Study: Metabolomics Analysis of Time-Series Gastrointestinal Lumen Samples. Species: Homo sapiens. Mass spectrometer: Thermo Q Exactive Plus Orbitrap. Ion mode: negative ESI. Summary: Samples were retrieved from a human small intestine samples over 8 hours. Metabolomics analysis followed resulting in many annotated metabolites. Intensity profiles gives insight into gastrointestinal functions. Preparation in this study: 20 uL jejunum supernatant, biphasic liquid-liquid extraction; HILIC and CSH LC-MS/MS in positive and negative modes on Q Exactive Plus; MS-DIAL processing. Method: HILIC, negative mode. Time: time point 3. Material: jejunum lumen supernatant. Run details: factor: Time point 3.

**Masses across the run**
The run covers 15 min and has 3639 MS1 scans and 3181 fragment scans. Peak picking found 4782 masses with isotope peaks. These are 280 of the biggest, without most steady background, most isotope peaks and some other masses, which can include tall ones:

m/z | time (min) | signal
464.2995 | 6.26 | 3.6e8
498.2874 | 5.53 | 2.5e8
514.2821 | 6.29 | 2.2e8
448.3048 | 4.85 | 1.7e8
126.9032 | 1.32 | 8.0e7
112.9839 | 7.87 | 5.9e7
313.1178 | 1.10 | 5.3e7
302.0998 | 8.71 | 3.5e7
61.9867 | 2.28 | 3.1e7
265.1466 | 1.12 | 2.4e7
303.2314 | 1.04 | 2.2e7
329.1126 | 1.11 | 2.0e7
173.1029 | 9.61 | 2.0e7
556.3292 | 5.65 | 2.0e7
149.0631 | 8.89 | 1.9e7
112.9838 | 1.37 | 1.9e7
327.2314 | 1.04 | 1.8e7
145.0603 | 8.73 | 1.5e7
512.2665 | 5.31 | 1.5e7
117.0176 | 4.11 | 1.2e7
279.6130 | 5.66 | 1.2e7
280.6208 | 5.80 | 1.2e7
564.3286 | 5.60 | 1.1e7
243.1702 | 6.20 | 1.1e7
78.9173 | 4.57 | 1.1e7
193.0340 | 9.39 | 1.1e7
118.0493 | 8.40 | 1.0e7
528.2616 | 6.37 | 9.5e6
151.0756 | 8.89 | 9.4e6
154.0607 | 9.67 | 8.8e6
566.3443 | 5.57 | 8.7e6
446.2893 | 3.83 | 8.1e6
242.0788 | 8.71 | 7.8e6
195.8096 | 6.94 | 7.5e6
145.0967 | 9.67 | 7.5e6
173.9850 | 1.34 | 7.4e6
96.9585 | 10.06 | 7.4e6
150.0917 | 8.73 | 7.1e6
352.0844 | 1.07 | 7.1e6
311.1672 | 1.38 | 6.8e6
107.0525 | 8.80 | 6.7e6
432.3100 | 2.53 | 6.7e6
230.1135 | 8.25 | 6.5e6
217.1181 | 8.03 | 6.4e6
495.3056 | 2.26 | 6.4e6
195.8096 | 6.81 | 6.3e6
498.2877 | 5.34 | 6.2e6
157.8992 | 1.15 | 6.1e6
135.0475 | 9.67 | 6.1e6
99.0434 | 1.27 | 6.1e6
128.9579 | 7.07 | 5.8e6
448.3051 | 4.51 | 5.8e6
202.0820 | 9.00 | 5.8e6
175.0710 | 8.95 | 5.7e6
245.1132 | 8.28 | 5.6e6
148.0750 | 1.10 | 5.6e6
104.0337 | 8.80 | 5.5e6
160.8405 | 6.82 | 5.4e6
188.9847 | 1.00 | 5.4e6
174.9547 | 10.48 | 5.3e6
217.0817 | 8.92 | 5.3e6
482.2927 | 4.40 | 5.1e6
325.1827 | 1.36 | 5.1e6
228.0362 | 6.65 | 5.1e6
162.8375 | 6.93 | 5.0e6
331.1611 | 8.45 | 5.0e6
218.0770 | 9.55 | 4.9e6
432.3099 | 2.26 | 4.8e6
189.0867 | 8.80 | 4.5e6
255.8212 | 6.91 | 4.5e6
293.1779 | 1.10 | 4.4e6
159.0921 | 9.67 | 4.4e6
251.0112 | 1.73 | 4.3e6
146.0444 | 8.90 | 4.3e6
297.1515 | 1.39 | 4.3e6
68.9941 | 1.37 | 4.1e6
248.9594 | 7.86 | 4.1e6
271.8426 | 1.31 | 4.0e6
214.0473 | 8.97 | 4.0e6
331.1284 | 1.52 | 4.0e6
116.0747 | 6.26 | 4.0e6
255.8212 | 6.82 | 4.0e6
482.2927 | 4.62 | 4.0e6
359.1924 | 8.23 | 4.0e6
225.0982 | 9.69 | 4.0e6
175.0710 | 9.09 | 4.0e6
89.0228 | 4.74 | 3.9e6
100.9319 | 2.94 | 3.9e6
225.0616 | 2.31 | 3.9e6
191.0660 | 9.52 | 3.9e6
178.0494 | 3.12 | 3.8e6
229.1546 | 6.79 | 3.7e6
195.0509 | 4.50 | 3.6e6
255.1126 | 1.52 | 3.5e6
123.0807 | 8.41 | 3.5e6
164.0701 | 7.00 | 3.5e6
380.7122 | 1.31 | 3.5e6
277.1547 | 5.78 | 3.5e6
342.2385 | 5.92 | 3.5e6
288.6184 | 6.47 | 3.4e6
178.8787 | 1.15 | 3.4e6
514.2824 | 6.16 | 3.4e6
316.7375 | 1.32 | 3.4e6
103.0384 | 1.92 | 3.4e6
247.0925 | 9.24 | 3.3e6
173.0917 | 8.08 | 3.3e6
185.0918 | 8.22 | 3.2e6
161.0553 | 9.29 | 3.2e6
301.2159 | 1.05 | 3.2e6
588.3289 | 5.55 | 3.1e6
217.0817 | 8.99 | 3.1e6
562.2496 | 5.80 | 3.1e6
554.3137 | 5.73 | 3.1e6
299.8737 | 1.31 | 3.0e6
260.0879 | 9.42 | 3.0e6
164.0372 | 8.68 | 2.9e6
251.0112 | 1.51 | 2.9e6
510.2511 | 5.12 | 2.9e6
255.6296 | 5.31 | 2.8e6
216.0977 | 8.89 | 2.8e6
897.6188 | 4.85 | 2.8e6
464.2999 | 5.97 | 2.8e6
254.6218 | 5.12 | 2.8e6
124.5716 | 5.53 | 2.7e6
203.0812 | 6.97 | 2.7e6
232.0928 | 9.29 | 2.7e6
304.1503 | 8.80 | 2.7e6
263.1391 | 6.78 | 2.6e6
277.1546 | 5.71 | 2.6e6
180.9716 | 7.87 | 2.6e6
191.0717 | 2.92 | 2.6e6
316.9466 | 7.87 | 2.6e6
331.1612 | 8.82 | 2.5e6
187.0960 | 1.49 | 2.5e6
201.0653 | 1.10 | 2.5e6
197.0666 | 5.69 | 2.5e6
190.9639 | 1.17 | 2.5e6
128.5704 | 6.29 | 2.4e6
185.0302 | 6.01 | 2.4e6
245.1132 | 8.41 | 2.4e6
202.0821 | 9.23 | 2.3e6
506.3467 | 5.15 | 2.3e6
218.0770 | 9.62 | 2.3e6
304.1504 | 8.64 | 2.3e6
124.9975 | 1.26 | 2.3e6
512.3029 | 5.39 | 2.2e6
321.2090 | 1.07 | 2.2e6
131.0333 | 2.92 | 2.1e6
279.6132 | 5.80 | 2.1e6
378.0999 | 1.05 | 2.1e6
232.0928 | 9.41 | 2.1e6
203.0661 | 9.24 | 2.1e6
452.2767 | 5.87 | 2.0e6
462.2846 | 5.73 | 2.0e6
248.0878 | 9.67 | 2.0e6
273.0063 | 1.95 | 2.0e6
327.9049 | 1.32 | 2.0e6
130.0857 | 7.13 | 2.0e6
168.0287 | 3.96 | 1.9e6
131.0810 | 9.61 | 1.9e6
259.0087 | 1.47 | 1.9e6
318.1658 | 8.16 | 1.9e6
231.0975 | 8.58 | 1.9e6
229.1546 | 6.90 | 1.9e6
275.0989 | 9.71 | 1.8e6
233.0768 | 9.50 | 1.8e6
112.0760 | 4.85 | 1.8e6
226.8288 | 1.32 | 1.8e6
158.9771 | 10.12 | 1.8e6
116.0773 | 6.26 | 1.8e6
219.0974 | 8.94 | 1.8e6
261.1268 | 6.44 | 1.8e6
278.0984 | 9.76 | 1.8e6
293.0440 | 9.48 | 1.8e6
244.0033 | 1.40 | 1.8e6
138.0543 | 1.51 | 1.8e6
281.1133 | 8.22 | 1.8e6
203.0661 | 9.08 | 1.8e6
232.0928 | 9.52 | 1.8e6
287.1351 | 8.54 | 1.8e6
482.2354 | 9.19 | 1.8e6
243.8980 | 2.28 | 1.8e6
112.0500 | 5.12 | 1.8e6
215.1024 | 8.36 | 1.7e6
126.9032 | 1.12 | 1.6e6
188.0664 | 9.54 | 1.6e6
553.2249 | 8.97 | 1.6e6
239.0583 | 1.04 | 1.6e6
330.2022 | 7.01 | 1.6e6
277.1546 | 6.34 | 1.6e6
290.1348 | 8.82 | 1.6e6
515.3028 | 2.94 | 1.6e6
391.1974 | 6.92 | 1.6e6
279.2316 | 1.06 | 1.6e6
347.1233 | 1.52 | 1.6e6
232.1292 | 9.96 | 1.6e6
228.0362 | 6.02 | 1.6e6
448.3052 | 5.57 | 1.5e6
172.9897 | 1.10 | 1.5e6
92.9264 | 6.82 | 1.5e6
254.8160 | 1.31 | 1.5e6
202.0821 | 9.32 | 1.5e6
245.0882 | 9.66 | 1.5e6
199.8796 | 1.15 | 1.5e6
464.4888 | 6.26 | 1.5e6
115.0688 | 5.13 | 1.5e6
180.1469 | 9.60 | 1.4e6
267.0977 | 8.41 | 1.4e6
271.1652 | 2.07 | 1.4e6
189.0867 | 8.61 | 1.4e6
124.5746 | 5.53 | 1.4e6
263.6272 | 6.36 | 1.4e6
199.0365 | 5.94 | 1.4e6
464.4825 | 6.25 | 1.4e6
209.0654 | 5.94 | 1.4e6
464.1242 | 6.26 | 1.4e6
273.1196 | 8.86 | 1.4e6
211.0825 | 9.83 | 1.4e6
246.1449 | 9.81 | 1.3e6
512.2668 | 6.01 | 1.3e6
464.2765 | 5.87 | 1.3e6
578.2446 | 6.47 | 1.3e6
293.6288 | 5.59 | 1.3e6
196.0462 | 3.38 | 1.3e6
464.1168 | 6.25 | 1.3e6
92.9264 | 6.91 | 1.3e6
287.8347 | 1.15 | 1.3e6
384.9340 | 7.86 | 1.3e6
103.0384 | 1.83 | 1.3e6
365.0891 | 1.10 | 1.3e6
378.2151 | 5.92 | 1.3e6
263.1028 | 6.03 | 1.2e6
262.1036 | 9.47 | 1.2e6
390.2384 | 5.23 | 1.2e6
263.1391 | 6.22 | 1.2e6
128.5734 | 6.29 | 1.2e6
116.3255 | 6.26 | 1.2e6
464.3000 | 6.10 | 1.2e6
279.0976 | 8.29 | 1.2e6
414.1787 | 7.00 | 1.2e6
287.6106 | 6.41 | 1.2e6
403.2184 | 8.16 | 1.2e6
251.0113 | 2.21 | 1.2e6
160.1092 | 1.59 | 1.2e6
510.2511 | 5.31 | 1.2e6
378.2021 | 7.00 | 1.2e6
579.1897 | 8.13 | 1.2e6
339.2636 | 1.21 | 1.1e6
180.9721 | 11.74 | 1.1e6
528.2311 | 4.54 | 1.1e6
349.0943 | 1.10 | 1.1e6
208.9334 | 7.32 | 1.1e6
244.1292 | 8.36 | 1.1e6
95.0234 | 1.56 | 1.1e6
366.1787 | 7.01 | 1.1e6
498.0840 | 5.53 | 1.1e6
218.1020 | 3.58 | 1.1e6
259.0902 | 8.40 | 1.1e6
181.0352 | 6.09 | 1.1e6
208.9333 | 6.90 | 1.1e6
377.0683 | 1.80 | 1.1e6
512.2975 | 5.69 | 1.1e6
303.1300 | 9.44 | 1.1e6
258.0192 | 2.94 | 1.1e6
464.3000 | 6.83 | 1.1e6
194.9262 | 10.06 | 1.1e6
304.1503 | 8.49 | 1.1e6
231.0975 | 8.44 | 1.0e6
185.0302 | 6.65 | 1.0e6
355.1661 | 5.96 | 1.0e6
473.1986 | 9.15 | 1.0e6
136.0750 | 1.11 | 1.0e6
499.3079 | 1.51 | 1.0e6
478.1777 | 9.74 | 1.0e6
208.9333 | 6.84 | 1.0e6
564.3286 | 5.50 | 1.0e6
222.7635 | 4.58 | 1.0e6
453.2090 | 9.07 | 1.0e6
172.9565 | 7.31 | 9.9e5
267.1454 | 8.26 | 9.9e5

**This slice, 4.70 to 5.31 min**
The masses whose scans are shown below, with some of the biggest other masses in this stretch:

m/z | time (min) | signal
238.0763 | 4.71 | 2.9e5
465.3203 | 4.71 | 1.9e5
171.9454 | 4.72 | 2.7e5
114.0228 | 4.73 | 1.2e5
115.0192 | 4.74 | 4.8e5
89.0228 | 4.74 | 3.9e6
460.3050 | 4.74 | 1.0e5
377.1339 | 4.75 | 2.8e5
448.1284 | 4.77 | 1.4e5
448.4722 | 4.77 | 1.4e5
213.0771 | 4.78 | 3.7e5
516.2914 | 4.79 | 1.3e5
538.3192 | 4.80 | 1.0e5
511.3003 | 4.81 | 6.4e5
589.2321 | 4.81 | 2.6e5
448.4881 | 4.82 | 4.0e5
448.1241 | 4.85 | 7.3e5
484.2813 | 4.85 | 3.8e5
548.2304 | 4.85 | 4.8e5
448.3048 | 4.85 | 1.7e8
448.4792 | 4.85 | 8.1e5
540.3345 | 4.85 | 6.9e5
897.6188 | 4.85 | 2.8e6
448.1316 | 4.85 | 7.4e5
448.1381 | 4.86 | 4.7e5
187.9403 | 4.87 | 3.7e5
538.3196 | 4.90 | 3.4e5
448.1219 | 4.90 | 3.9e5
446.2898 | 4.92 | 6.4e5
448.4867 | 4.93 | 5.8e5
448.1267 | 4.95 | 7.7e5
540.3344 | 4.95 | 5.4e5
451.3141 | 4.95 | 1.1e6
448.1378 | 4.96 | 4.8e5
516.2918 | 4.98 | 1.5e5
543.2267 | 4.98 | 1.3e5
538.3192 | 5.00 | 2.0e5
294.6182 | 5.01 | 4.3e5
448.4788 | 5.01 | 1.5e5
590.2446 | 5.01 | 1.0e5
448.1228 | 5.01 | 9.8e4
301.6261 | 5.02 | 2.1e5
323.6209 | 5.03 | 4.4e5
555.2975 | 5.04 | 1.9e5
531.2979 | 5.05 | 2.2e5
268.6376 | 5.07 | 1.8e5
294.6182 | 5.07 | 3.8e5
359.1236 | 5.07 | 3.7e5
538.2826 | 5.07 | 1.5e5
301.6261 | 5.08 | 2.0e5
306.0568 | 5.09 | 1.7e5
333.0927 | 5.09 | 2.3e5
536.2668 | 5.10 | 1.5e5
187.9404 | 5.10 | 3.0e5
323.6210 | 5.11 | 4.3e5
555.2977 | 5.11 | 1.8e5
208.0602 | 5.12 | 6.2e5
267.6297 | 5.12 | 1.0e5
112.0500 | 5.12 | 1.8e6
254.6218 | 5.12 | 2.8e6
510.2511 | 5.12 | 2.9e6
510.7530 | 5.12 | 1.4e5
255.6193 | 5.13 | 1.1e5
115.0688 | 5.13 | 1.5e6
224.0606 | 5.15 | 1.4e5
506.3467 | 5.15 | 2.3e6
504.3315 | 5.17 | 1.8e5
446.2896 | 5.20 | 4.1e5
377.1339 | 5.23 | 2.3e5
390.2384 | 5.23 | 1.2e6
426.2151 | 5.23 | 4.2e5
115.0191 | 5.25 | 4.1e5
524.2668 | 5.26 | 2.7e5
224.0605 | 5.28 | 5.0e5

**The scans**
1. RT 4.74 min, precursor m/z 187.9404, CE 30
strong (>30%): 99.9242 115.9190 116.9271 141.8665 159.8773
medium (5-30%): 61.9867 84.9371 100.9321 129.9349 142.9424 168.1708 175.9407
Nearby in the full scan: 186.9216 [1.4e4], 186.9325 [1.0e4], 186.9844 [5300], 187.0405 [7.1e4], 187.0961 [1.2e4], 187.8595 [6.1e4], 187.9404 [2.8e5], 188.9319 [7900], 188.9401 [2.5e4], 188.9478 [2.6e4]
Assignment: Likely inorganic or metal-containing ion.

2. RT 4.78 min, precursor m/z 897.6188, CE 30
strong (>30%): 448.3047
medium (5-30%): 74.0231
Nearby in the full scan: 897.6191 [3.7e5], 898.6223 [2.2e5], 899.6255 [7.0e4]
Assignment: Tentative composition C52H85N2O10-.
Fragment ions:
74.0231 C2H4NO2-

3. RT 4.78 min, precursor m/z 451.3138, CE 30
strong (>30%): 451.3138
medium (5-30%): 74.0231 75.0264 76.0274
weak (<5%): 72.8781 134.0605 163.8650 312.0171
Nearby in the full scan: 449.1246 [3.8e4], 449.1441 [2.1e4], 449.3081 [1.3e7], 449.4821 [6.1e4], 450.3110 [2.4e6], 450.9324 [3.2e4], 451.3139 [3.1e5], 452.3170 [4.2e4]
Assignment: Tentative formulas, best first: C25H43N2O5- 0.13. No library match.

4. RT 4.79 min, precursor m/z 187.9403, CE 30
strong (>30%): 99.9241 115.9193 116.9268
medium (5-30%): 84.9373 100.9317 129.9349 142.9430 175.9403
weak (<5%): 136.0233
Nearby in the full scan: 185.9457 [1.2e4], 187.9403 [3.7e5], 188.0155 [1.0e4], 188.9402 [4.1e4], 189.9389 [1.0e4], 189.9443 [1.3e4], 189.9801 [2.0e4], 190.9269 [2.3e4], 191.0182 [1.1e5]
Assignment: Likely inorganic or metal-containing ion.

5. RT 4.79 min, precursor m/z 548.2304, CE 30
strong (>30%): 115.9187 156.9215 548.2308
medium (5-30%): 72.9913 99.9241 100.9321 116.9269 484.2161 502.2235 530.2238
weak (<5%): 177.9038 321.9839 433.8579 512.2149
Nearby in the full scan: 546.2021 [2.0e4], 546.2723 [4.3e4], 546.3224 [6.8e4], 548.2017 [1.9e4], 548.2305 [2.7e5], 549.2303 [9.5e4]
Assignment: Mass differences fit CH2O2 to 502.2235. Formula: undetermined. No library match.

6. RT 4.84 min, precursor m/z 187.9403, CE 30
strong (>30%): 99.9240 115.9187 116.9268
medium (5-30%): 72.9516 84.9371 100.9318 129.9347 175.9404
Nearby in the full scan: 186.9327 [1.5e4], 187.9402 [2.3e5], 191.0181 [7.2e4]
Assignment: Likely inorganic or metal-containing ion.

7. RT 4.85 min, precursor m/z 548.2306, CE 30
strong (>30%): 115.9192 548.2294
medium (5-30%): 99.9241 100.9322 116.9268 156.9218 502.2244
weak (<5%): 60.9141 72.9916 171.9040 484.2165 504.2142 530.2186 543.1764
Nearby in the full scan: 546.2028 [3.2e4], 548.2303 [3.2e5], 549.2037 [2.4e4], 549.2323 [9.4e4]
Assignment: Mass differences fit H2O to 530.2186, CH2O2 to 502.2244. Formula: undetermined. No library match.

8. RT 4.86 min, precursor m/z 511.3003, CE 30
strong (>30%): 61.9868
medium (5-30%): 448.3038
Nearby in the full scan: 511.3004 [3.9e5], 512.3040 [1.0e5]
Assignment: Tentative formulas, best first: C26H43N2O8- 0.35. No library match.

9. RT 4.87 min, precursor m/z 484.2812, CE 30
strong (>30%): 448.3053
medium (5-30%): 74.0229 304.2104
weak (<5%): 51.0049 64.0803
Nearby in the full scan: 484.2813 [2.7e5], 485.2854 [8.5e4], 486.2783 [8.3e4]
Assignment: Likely Glycoursodeoxycholic acid, CC(CCC(=O)NCC(=O)O)C1CCC2C3C(O)CC4CC(O)CCC4(C)C3CCC12C or a close isomer (C26H43NO5, [M+Cl]-).
Chance of each structure for C26H43NO5 [M+Cl]-:
Glycoursodeoxycholic acid, CC(CCC(=O)NCC(=O)O)C1CCC2C3C(O)CC4CC(O)CCC4(C)C3CCC12C (0.26)
Glycohyodeoxycholic acid, CC(CCC(=O)NCC(=O)O)C1CCC2C3CC(O)C4CC(O)CCC4(C)C3CCC12C (0.09)
glycodeoxycholic acid, CC(CCC(=O)NCC(=O)O)C1CCC2C3CCC4CC(O)CCC4(C)C3CC(O)C12C (0.09)
none of these (0.56)
Fragment ions:
74.0229 C2H4NO2-
304.2104 C15H30NO5-
448.3053 C26H42NO5-

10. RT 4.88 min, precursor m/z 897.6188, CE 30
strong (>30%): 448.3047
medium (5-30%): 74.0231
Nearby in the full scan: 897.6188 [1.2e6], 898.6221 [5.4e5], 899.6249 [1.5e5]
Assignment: Appears at about the same time as scan 9, and together they fit one molecule, C26H43NO5, as [M+Cl]- there and [2M-H]- here. The ion is then C52H85N2O10-.
Fragment ions:
74.0231 C2H4NO2-

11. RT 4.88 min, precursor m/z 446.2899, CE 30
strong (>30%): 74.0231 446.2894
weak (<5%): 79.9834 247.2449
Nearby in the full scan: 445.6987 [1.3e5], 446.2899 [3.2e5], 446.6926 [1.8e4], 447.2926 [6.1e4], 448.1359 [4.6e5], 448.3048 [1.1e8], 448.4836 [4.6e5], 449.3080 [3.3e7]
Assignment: Tentative composition C26H40NO5-. Likely class: Steroids and steroid derivatives.
Fragment ions:
74.0231 C2H4NO2-
446.2894 precursor

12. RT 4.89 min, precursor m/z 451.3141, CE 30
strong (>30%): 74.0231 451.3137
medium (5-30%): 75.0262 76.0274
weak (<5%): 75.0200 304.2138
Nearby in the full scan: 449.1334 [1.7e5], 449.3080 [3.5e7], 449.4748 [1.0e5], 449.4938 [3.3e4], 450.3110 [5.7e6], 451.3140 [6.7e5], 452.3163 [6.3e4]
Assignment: Tentative formulas, best first: C25H43N2O5- 0.18. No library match.

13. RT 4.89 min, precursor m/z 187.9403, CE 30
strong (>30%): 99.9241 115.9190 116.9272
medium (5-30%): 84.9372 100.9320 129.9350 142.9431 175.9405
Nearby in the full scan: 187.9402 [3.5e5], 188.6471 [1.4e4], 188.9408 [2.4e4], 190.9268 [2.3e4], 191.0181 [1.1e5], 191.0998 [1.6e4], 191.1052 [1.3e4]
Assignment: Likely inorganic or metal-containing ion.

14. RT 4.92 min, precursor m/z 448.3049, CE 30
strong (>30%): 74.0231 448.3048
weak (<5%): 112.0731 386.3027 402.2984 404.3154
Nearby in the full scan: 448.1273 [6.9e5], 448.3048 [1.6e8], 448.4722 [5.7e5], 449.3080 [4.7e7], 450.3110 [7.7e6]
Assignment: Appears at about the same time as scan 9, and the two masses fit one molecule, C26H43NO5, as [M+Cl]- there and [M-H]- here. So this ion is probably C26H42NO5-.
Fragment ions:
74.0231 C2H4NO2-
404.3154 C25H42NO3-
448.3048 precursor

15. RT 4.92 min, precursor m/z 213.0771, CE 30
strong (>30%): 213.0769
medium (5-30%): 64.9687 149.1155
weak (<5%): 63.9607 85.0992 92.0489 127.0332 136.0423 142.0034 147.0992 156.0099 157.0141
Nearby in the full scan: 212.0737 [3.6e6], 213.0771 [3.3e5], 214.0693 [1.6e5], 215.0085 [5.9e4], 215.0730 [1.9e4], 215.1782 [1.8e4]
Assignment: Mass differences fit C4H8 to 157.0141. Formula: undetermined. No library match.

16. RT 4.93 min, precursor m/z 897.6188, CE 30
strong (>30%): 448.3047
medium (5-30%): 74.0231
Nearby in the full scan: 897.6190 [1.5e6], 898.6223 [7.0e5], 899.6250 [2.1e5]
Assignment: Elutes with scan 9, and the two masses fit one molecule, C26H43NO5, as [M+Cl]- there and [2M-H]- here. So this ion is probably C52H85N2O10-.
Fragment ions:
74.0231 C2H4NO2-

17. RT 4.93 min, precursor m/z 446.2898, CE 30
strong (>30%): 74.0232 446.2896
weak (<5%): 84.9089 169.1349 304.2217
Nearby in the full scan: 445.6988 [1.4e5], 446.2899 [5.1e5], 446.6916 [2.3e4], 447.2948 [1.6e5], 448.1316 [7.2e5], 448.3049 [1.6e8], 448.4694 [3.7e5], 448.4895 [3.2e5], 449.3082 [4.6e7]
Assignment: Ion C26H40NO5-, likely [M-H]- of C26H41NO5; structure open. Likely class: Steroids and steroid derivatives.
Chance of each structure for C26H41NO5 [M-H]-:
7-oxo-glycolithocholate, CC(CCC(=O)NCC(=O)O)C1CCC2C3C(=O)CC4CC(O)CCC4(C)C3CCC12C (0.18)
CC(CCC(=O)NCC(=O)O)C1CCC2C3CCC4CC(O)CCC4(C)C3CC(=O)C12C (in silico) (0.10)
none of these (0.72)
Fragment ions:
74.0232 C2H4NO2-
446.2896 precursor

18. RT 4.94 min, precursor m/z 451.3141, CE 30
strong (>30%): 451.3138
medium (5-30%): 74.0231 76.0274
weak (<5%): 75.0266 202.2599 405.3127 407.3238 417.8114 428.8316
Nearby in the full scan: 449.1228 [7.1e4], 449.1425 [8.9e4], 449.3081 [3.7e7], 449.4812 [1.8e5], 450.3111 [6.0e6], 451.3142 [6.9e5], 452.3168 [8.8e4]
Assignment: Tentative formulas, best first: C25H43N2O5- 0.15. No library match.

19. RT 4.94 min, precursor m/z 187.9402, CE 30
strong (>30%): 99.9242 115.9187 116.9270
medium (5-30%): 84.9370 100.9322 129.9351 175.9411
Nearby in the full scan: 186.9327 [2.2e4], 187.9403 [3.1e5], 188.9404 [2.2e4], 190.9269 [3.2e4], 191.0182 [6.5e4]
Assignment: Likely inorganic or metal-containing ion.

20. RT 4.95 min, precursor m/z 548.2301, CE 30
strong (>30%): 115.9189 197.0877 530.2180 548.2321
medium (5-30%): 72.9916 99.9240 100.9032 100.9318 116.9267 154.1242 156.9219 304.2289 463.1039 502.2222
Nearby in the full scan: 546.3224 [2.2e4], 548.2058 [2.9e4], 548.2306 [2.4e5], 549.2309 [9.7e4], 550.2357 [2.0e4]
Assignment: Mass differences fit H2O to 530.2180, CH2O2 to 502.2222. Formula: undetermined. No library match.

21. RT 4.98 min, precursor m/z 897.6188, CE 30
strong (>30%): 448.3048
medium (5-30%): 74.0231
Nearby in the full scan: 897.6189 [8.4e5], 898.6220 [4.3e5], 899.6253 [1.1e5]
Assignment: Appears at about the same time as scan 9, and together they fit one molecule, C26H43NO5, as [M+Cl]- there and [2M-H]- here. That would make the ion C52H85N2O10-.
Fragment ions:
74.0231 C2H4NO2-

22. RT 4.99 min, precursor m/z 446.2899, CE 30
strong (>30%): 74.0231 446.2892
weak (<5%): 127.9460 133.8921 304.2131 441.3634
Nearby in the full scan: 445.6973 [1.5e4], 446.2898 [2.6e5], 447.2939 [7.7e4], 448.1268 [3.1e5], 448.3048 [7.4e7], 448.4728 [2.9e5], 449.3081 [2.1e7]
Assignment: Ion C26H40NO5-, likely [M-H]- of C26H41NO5; structure open. Likely class: Steroids and steroid derivatives.
Fragment ions:
74.0231 C2H4NO2-
446.2892 precursor

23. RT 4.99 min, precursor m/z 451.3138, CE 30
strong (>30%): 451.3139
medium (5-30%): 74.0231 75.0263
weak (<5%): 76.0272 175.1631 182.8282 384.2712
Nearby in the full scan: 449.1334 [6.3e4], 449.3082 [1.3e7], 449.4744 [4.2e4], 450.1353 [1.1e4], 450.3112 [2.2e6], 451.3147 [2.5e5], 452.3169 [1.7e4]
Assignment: Tentative formulas, best first: C25H43N2O5- 0.12. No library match.

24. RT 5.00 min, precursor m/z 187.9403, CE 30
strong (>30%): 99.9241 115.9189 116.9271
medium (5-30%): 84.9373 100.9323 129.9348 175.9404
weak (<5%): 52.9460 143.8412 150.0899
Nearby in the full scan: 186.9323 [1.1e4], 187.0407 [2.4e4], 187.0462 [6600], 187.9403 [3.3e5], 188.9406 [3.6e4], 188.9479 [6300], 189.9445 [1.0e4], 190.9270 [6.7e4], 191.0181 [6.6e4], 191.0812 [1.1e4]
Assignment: Likely inorganic or metal-containing ion.

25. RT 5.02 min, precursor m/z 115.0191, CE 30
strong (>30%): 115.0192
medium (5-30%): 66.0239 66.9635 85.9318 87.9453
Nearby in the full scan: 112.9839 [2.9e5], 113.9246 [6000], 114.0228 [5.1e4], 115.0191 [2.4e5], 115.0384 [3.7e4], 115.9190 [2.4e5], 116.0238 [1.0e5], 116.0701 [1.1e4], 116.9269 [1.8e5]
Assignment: Likely inorganic or metal-containing ion.

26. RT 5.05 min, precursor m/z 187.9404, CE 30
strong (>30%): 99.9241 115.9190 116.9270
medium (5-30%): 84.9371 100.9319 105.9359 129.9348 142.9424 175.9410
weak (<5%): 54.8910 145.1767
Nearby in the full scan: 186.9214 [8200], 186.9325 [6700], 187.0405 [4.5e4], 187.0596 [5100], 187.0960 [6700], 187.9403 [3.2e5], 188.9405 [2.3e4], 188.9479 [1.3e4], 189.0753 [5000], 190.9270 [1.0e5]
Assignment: Likely inorganic or metal-containing ion.

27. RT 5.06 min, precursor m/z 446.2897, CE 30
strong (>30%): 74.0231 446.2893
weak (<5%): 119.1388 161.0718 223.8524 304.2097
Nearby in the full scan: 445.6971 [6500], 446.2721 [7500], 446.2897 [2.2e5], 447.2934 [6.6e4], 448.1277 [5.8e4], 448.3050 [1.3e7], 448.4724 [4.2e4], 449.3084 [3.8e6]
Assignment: Ion C26H40NO5-, likely [M-H]- of C26H41NO5; structure open.
Chance of each structure for C26H41NO5 [M-H]-:
7-oxo-glycolithocholate, CC(CCC(=O)NCC(=O)O)C1CCC2C3C(=O)CC4CC(O)CCC4(C)C3CCC12C (0.17)
CC(CCC(=O)NCC(=O)O)C1CCC2C3CCC4CC(O)CCC4(C)C3CC(=O)C12C (in silico) (0.10)
none of these (0.73)
Fragment ions:
74.0231 C2H4NO2-
304.2097 C15H30NO5-
446.2893 precursor

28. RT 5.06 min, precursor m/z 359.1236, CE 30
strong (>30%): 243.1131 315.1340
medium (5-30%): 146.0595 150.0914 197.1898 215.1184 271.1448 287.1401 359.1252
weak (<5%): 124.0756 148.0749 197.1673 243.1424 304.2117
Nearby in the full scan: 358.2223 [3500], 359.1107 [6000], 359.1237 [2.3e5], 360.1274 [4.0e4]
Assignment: Ion C18H19N2O6-, likely [M-H]- of C18H20N2O6; structure open. Likely class: Tetrapyrroles and derivatives.
Chance of each structure for C18H20N2O6 [M-H]-:
CC1=C(CCC(=O)O)C(=Cc2[nH]c(C=O)c(C)c2CCC(=O)O)NC1=O (in silico) (0.12)
none of these (0.88)
Fragment ions:
124.0756 C7H10NO-
146.0595 C9H8NO-
150.0914 C9H12NO-
215.1184 C13H15N2O-
243.1131 C14H15N2O2-
315.1340 C17H19N2O4-
359.1252 precursor

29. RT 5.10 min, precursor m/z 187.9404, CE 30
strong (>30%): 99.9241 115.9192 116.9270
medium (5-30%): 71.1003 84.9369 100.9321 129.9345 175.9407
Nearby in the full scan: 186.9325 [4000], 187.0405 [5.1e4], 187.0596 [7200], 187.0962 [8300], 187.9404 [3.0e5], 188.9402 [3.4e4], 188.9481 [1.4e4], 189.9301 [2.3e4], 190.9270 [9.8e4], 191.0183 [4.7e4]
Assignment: Likely inorganic or metal-containing ion.

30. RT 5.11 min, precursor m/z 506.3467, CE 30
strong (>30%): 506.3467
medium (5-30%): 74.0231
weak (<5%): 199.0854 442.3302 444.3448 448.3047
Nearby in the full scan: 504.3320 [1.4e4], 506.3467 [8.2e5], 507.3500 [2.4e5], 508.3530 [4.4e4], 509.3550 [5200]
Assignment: Ion C29H48NO6-, likely [M-H]- of C29H49NO6; structure open. Likely class: Steroids and steroid derivatives.
Fragment ions:
74.0231 C2H4NO2-
442.3302 C28H44NO3-
444.3448 C28H46NO3-
448.3047 C26H42NO5-
506.3467 precursor

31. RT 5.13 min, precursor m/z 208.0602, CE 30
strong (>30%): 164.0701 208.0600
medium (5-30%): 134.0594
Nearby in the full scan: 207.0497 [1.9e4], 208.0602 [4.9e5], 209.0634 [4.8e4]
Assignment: Ion C10H10NO4-, likely [M-H]- of C10H11NO4; structure open.
Fragment ions:
134.0594 C8H8NO-
164.0701 C9H10NO2-
208.0600 precursor

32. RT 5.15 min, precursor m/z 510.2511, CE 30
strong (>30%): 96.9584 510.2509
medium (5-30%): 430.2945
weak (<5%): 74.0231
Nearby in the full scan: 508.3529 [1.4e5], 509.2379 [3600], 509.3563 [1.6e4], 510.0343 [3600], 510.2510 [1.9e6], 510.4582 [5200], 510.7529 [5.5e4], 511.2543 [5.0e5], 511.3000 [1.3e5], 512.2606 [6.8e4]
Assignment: Ion C26H40NO7S-, likely [M-H]- of C26H41NO7S; structure open. Likely class: Steroids and steroid derivatives.
Chance of each structure for C26H41NO7S [M-H]-:
CC(CCC(=O)NCC(=O)O)C1CCC2C3CC=C4CC(OS(=O)(=O)O)CCC4(C)C3CCC12C (0.49)
none of these (0.51)
Fragment ions:
74.0231 C2H4NO2-
96.9584 HO4S-
430.2945 C26H40NO4-
510.2509 precursor

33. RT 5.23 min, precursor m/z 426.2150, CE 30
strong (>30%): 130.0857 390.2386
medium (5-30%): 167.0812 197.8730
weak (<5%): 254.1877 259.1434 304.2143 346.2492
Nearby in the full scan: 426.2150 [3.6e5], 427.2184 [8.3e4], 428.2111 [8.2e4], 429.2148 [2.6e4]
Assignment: Ion C21H33ClN3O4-, likely [M+Cl]- of C21H33N3O4; structure open. Likely class: Polypeptides. This ion alone may not settle the call.
Fragment ions:
130.0857 C6H12NO2-
167.0812 C8H11N2O2-
390.2386 C21H32N3O4-

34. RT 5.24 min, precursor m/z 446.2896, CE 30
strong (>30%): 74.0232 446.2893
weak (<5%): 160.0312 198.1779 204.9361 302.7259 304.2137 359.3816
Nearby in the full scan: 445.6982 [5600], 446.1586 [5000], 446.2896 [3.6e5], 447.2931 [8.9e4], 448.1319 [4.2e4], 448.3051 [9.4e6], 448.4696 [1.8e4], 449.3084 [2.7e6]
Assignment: Ion C26H40NO5-, likely [M-H]- of C26H41NO5; structure open.
Chance of each structure for C26H41NO5 [M-H]-:
7-oxo-glycolithocholate, CC(CCC(=O)NCC(=O)O)C1CCC2C3C(=O)CC4CC(O)CCC4(C)C3CCC12C (0.27)
CC(CCC(=O)NCC(=O)O)C1CCC2C3CCC4CC(O)CCC4(C)C3CC(=O)C12C (in silico) (0.04)
none of these (0.69)
Fragment ions:
74.0232 C2H4NO2-
446.2893 precursor

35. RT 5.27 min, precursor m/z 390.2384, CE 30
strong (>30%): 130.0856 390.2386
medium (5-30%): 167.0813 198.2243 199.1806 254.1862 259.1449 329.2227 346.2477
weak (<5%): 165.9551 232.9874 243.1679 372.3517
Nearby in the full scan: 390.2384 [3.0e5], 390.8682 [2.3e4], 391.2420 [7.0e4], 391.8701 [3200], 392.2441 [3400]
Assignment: Comes out with scan 33, and the two masses fit one molecule, C21H33N3O4, as [M+Cl]- there and [M-H]- here. Tentatively Phe-Ile-Leu, CCC(C)C(NC(=O)C(N)Cc1ccccc1)C(=O)NC(CC(C)C)C(=O)O or a related isomer (C21H33N3O4, [M-H]-). Likely class: Polypeptides.
Chance of each structure for C21H33N3O4 [M-H]-:
Phe-Ile-Leu, CCC(C)C(NC(=O)C(N)Cc1ccccc1)C(=O)NC(CC(C)C)C(=O)O (0.06)
Phe-Leu-Ile, CCC(C)C(NC(=O)C(CC(C)C)NC(=O)C(N)Cc1ccccc1)C(=O)O (0.04)
Phe-Leu-Leu, CC(C)CC(NC(=O)C(CC(C)C)NC(=O)C(N)Cc1ccccc1)C(=O)O (0.03)
none of these (0.87)
Fragment ions:
130.0856 C6H12NO2-
167.0813 C8H11N2O2-
199.1806 C11H23N2O-
259.1449 C20H19-
346.2477 C20H32N3O2-
390.2386 precursor

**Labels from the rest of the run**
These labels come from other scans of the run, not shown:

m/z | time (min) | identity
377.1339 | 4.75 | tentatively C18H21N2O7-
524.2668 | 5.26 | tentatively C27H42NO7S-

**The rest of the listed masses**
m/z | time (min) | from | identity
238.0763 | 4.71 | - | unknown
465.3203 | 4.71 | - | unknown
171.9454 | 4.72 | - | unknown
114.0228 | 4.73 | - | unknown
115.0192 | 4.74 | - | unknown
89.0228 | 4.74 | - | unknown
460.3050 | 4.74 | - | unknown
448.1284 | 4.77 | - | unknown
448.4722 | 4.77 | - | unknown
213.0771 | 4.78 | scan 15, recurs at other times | unknown (perhaps background, or a peak's tail)
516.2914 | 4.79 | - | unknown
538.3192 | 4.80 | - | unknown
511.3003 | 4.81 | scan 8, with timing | probably [M+NO3]- of the molecule that gives 484.2813 (likely Glycoursodeoxycholic acid or an isomer)
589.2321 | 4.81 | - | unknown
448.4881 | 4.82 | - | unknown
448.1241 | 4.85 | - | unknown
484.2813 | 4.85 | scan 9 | likely Glycoursodeoxycholic acid or an isomer, C26H43NO5 [M+Cl]-
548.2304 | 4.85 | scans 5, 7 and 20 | unknown
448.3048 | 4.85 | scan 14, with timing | probably [M-H]- of the molecule that gives 484.2813 (likely Glycoursodeoxycholic acid or an isomer)
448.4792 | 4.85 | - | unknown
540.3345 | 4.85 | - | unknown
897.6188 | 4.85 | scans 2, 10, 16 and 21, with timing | probably [2M-H]- of the molecule that gives 484.2813 (likely Glycoursodeoxycholic acid or an isomer)
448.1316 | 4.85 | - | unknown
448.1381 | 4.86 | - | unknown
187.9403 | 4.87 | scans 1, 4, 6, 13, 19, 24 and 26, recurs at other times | probably an inorganic or metal-containing ion (perhaps background, or a peak's tail)
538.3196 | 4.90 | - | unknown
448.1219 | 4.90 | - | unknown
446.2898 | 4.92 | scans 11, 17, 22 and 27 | probably C26H41NO5 [M-H]-
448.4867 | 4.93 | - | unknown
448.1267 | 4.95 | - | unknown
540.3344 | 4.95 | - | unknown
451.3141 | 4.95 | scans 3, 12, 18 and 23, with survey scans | probably an isotope peak of 448.3048
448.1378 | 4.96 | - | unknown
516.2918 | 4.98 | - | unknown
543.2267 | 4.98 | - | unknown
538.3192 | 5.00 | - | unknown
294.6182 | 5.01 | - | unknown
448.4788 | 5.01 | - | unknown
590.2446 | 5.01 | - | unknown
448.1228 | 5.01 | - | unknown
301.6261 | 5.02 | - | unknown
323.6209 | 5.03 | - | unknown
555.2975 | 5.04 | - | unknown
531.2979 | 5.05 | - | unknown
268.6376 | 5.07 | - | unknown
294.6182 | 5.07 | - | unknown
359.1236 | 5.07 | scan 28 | probably C18H20N2O6 [M-H]-
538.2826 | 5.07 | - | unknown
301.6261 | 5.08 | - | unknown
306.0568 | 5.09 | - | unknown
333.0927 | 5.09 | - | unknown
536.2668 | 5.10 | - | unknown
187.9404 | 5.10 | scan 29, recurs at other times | probably an inorganic or metal-containing ion (perhaps background, or a peak's tail)
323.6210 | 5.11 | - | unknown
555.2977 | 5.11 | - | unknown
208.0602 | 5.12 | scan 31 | probably C10H11NO4 [M-H]-
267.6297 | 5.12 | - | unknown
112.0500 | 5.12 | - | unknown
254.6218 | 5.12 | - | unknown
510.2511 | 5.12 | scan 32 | probably C26H41NO7S [M-H]-
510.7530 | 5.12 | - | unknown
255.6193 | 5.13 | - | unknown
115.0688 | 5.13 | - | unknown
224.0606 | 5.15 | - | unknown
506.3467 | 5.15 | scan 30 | probably C29H49NO6 [M-H]-
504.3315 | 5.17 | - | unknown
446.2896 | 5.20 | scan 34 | probably C26H41NO5 [M-H]-
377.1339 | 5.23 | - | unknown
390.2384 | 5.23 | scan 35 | tentatively Phe-Ile-Leu or an isomer, C21H33N3O4 [M-H]-
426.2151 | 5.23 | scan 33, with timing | probably [M+Cl]- of the molecule that gives 390.2384 (tentatively Phe-Ile-Leu or an isomer)
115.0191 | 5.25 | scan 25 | probably an inorganic or metal-containing ion
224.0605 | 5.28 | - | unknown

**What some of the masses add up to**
- At 4.85 min, 4 masses probably come from one molecule, likely Glycoursodeoxycholic acid or an isomer (C26H43NO5): 484.2813 [M+Cl]-, 448.3048 [M-H]-, 511.3003 [M+NO3]- and 897.6188 [2M-H]-.
- At 5.23 min, 2 masses probably come from one molecule, tentatively Phe-Ile-Leu or an isomer (C21H33N3O4): 390.2384 [M-H]- and 426.2151 [M+Cl]-.